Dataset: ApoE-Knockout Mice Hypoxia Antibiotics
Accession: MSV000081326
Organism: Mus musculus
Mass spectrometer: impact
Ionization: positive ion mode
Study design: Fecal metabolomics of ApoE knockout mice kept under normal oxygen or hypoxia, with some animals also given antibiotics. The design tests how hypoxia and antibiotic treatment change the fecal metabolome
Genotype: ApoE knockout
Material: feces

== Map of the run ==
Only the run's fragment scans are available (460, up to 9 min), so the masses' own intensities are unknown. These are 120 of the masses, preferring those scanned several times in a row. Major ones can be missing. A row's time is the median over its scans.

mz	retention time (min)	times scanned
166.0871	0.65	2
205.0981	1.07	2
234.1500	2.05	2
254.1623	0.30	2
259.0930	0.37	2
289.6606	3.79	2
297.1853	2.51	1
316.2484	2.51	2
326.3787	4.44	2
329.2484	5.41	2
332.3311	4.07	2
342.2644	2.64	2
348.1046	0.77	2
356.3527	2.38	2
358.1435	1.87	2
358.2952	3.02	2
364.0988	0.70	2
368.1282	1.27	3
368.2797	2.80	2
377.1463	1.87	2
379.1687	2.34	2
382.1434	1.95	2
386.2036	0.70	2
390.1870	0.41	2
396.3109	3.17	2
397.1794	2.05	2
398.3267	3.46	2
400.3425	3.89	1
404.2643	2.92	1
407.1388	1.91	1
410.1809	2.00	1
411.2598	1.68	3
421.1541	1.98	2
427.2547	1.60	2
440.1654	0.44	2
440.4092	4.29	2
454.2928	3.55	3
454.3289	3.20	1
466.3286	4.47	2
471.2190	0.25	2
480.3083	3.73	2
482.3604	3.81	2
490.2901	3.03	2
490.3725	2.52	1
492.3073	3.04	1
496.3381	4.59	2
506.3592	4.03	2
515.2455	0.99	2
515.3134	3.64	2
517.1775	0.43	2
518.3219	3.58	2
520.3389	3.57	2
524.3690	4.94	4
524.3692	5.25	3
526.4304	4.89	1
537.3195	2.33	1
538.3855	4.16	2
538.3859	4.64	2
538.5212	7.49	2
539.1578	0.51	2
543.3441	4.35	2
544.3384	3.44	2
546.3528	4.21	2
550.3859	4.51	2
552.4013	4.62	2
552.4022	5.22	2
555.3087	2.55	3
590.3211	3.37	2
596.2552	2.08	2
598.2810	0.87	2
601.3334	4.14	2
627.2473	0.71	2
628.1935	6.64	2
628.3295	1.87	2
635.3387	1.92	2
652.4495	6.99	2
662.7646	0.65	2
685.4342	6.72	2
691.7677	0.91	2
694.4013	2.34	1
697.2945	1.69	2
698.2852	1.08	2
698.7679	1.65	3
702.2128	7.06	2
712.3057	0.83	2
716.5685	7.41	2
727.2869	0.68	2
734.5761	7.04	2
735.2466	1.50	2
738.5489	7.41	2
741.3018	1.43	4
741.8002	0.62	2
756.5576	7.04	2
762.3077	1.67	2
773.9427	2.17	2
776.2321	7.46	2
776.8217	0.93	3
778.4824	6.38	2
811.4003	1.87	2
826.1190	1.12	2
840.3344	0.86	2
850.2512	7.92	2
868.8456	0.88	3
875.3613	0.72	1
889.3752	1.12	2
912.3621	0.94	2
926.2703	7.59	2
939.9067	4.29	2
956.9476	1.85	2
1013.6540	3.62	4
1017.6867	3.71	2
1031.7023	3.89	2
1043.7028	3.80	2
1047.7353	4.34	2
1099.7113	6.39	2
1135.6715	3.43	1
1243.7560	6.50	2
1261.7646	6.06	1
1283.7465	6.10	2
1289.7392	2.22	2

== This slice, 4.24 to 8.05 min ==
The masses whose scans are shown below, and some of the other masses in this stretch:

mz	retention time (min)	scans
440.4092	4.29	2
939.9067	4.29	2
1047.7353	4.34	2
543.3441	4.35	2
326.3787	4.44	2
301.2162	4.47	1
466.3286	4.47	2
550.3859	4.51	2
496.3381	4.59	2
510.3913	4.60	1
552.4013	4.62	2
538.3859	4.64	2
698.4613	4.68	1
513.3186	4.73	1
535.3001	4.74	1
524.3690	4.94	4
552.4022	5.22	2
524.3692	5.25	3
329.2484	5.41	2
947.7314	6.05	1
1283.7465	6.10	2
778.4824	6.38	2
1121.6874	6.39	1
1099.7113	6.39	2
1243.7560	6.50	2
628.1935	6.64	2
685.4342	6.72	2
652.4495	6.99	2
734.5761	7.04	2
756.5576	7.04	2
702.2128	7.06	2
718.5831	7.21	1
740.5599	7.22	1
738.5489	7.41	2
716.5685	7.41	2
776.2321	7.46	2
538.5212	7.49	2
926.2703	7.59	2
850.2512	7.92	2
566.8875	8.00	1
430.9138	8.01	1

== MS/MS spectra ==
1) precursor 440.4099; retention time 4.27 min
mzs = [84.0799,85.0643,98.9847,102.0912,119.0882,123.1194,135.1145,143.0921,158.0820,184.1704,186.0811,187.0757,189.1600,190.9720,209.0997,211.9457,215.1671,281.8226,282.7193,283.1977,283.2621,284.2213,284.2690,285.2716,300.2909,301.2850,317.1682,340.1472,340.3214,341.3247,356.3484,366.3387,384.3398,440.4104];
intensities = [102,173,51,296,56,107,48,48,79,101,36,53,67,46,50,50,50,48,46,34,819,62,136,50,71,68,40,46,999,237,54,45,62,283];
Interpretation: Ion C27H54NO3+, likely [M+H]+ of C27H53NO3; structure open. Confidence 0.90.
Candidates for C27H53NO3 [M+H]+, with the chance of each:
- CCCCCCCCCCCCCCCC(=O)OCCN1C(C)(C)CC(O)CC1(C)C (in silico): 20%
- other: 80%
Peaks:
- 84.0799 C5H10N+
- 85.0643 C5H9O+
- 102.0912 C5H12NO+
- 158.0820 C7H12NO3+
- 184.1704 C11H22NO+
- 283.2621 C18H35O2+
- 284.2213 C16H30NO3+
- 300.2909 C18H38NO2+
- 340.3214 C21H42NO2+
- 366.3387 C23H44NO2+ (C4H10O lost)
- 440.4104 C27H54NO3+ (precursor)

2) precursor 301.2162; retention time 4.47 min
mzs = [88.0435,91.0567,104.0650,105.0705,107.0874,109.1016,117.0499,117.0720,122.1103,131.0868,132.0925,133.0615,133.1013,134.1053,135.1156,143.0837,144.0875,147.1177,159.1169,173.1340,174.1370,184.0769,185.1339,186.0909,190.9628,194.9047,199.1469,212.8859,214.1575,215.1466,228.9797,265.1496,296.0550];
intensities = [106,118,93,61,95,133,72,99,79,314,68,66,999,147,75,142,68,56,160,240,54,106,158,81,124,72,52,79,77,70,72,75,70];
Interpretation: Composition C20H29O2+; not identified further.

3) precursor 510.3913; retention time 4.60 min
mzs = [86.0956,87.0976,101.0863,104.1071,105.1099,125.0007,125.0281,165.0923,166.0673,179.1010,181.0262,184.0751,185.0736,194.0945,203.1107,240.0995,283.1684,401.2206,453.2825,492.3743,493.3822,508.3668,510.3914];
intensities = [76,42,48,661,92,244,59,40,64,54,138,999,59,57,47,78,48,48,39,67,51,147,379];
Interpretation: [M+H]+ of C26H56NO6P. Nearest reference: LPC O-18:0; the fit is partial.
Peaks:
- 104.1071 C5H14NO+
- 125.0007 C2H6O4P+
- 181.0262 C5H10O5P+
- 240.0995 C8H19NO5P+
- 510.3914 C26H57NO6P+ (precursor)

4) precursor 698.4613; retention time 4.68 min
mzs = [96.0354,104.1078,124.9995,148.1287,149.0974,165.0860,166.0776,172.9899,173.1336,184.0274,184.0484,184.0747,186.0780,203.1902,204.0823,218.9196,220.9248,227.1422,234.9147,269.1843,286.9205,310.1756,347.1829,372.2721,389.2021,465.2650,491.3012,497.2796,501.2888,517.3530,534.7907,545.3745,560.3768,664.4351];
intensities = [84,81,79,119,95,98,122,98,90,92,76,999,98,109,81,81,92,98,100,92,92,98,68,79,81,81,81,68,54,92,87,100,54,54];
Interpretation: Small ions: 173.1336 C13H17+, 104.1078 C5H14NO+.

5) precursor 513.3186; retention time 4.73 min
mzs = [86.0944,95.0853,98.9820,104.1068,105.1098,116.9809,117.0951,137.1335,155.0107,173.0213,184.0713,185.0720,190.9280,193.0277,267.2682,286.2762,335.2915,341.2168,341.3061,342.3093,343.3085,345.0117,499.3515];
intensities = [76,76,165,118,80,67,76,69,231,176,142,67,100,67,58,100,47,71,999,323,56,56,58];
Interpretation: Likely the lipid LPG 18:0 (C24H49O9P, [M+H]+). Confidence 0.75.
Peaks:
- 95.0853 C7H11+
- 116.9809 C3HO5+
- 137.1335 C10H17+
- 155.0107 C3H8O5P+
- 173.0213 C3H10O6P+
- 267.2682 C18H35O+
- 341.3061 C21H41O3+

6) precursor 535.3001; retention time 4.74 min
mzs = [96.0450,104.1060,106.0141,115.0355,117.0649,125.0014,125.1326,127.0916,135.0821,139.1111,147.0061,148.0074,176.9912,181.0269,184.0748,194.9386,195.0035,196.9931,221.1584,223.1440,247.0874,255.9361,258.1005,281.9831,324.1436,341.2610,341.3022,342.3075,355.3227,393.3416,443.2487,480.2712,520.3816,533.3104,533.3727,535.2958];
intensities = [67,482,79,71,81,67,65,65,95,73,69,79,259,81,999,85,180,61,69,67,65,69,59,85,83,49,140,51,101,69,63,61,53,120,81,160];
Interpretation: Comes out with scan 5, and the two masses fit one molecule, C24H49O9P, as [M+H]+ there and [M+Na]+ here. Without that clue: Small ions: 125.1326 C9H17+, 117.0649 C4H9N2O2+, 104.1060 C5H14NO+, 96.0450 C5H6NO+. Commonly read as 104.1060 (choline), though other structures fit.

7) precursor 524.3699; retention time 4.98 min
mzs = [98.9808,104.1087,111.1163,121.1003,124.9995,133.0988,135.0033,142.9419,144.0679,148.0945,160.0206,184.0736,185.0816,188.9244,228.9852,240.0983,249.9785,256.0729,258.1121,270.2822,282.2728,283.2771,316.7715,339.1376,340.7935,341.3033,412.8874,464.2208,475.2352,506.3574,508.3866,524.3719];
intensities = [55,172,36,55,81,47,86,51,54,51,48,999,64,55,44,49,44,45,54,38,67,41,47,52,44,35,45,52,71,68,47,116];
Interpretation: Composition C26H55NO7P+; not identified further. Confidence 1.00. Class: Glycerophospholipids.
Peaks:
- 121.1003 C9H13+
- 124.9995 C2H6O4P+
- 184.0736 C5H15NO4P+
- 185.0816 C9H13O4+
- 240.0983 C8H19NO5P+
- 506.3574 C26H53NO6P+ (H2O lost)
- 524.3719 C26H55NO7P+ (precursor)

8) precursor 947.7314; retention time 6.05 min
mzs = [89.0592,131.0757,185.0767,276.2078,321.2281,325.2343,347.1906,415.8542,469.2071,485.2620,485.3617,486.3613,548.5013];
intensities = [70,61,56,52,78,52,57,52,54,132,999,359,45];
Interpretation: Composition C58H100NaO8+; not identified further. This ion alone may not settle the call. Confidence 0.92.
Peaks:
- 321.2281 C16H33O6+
- 325.2343 C17H34NaO4+

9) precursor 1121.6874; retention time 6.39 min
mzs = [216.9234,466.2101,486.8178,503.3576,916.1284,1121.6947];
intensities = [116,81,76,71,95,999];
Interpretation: Tentative composition C54H102N2NaO20+. This ion alone may not settle the call.

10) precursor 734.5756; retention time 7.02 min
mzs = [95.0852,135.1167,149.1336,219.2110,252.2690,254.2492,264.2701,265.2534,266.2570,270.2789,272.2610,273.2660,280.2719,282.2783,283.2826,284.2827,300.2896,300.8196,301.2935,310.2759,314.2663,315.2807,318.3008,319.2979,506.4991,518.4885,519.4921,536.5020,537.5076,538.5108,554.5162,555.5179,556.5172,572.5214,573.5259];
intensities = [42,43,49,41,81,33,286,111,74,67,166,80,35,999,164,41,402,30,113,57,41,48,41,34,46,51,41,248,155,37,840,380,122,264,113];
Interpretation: Ion C40H80NO10+, likely [M+H]+ of C40H79NO10; structure open. Confidence 0.98. Class: Sphingolipids.
Peaks:
- 95.0852 C7H11+
- 135.1167 C10H15+
- 149.1336 C11H17+
- 219.2110 C16H27+
- 252.2690 C17H34N+
- 264.2701 C18H34N+
- 265.2534 C18H33O+
- 270.2789 C17H36NO+
- 282.2783 C18H36NO+
- 300.2896 C18H38NO2+
- 310.2759 C19H36NO2+
- 318.3008 C18H40NO3+
- 536.5020 C34H66NO3+
- 554.5162 C34H68NO4+
- 572.5214 C34H70NO5+

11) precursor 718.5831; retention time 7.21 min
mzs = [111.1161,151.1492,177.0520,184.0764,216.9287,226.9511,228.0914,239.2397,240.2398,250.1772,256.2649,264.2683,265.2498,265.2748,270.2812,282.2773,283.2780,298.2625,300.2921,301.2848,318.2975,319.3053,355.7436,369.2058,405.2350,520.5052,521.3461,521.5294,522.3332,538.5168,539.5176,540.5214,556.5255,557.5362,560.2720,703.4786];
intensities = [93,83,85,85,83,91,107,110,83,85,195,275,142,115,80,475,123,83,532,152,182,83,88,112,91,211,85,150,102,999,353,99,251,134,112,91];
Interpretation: Ion C40H80NO9+, likely [M+H]+ of C40H79NO9; structure open. Confidence 0.97. Class: Fatty Acyls.
Peaks:
- 111.1161 C8H15+
- 151.1492 C11H19+
- 184.0764 C12H10NO+
- 256.2649 C16H34NO+
- 264.2683 C18H34N+
- 282.2773 C18H36NO+
- 521.5294 C35H69O2+
- 538.5168 C34H68NO3+
- 556.5255 C38H68O2+•

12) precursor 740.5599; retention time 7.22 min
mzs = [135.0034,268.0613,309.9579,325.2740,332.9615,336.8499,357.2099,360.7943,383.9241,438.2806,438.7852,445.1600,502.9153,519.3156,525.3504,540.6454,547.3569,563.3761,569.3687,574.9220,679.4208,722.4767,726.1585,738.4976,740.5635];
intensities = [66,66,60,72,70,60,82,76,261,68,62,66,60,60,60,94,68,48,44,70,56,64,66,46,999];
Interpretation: Comes out with scan 11, and together they fit one molecule, C40H79NO9, as [M+H]+ there and [M+Na]+ here. Without that clue: Tentative composition C42H79NO7P+. A better scan would help confirm this.

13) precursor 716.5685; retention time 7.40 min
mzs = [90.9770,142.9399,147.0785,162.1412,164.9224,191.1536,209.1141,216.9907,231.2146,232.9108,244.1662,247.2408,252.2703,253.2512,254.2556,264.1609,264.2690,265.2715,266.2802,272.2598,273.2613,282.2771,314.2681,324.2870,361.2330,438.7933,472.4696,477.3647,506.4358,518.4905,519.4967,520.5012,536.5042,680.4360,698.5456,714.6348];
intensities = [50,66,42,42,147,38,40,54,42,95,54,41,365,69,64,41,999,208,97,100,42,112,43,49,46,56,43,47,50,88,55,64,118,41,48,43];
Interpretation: Ion C40H78NO9+, likely [M+H]+ of C40H77NO9; structure open. Confidence 0.93. Class: Sphingolipids.
Peaks:
- 247.2408 C18H31+
- 252.2703 C17H34N+
- 253.2512 C17H33O+
- 264.1609 C15H22NO3+
- 264.2690 C18H34N+
- 272.2598 C16H34NO2+
- 314.2681 C18H36NO3+
- 472.4696 C29H62NO3+
- 518.4905 C34H64NO2+
- 536.5042 C34H66NO3+

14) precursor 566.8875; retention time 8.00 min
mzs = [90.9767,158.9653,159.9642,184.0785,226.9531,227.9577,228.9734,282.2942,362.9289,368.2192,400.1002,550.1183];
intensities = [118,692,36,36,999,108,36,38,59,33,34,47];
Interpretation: Reads as salt cluster ion. Confidence 0.80.

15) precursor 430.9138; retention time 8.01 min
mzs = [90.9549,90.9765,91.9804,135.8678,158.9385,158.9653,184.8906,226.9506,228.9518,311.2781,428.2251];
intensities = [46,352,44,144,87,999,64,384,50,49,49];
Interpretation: Reads as salt cluster ion. Confidence 0.84.

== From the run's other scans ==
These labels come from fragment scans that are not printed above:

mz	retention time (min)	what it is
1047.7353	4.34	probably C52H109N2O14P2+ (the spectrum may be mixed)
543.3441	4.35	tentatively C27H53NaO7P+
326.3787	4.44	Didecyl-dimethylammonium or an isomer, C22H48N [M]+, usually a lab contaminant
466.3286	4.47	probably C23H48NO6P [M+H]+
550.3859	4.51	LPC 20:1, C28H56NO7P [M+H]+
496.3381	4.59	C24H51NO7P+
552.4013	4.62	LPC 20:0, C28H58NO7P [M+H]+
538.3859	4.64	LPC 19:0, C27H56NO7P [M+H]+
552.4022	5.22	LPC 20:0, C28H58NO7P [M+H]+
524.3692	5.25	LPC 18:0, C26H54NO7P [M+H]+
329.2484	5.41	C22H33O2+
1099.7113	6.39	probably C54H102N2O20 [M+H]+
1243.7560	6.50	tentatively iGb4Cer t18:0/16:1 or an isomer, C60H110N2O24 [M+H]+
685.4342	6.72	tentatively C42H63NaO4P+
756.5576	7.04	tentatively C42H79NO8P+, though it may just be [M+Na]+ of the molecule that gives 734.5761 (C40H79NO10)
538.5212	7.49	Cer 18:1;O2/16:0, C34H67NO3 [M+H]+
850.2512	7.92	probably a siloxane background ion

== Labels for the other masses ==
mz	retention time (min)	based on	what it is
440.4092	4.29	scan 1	probably C27H53NO3 [M+H]+
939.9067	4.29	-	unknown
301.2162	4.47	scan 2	probably C20H29O2+
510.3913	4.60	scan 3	tentatively LPC O-18:0 or an isomer, C26H56NO6P [M+H]+
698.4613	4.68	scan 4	unknown
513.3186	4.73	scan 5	likely LPG 18:0, C24H49O9P [M+H]+
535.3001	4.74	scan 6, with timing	probably [M+Na]+ of the molecule that gives 513.3186 (likely LPG 18:0)
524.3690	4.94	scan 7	C26H55NO7P+
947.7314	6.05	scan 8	probably C58H100NaO8+
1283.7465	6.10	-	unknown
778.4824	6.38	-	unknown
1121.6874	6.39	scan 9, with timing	probably [M+Na]+ of the molecule that gives 1099.7113 (C54H102N2O20)
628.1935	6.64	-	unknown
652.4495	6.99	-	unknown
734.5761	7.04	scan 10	probably C40H79NO10 [M+H]+
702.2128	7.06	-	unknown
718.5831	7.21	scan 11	probably C40H79NO9 [M+H]+
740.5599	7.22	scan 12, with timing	tentatively C42H79NO7P+, though it may just be [M+Na]+ of the molecule that gives 718.5831 (C40H79NO9)
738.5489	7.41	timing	probably [M+Na]+ of the molecule that gives 716.5685 (C40H77NO9)
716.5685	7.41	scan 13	probably C40H77NO9 [M+H]+
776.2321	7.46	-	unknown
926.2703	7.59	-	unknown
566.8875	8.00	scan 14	probably a salt cluster ion
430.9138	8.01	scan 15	probably a salt cluster ion

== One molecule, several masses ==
- At 4.73 min, 2 masses probably come from one molecule, likely LPG 18:0 (C24H49O9P): 513.3186 [M+H]+ and 535.3001 [M+Na]+.
- At 6.39 min, 2 masses probably come from one molecule, C54H102N2O20: 1099.7113 [M+H]+ and 1121.6874 [M+Na]+.
- At 7.41 min, 2 masses probably come from one molecule, C40H77NO9: 716.5685 [M+H]+ and 738.5489 [M+Na]+.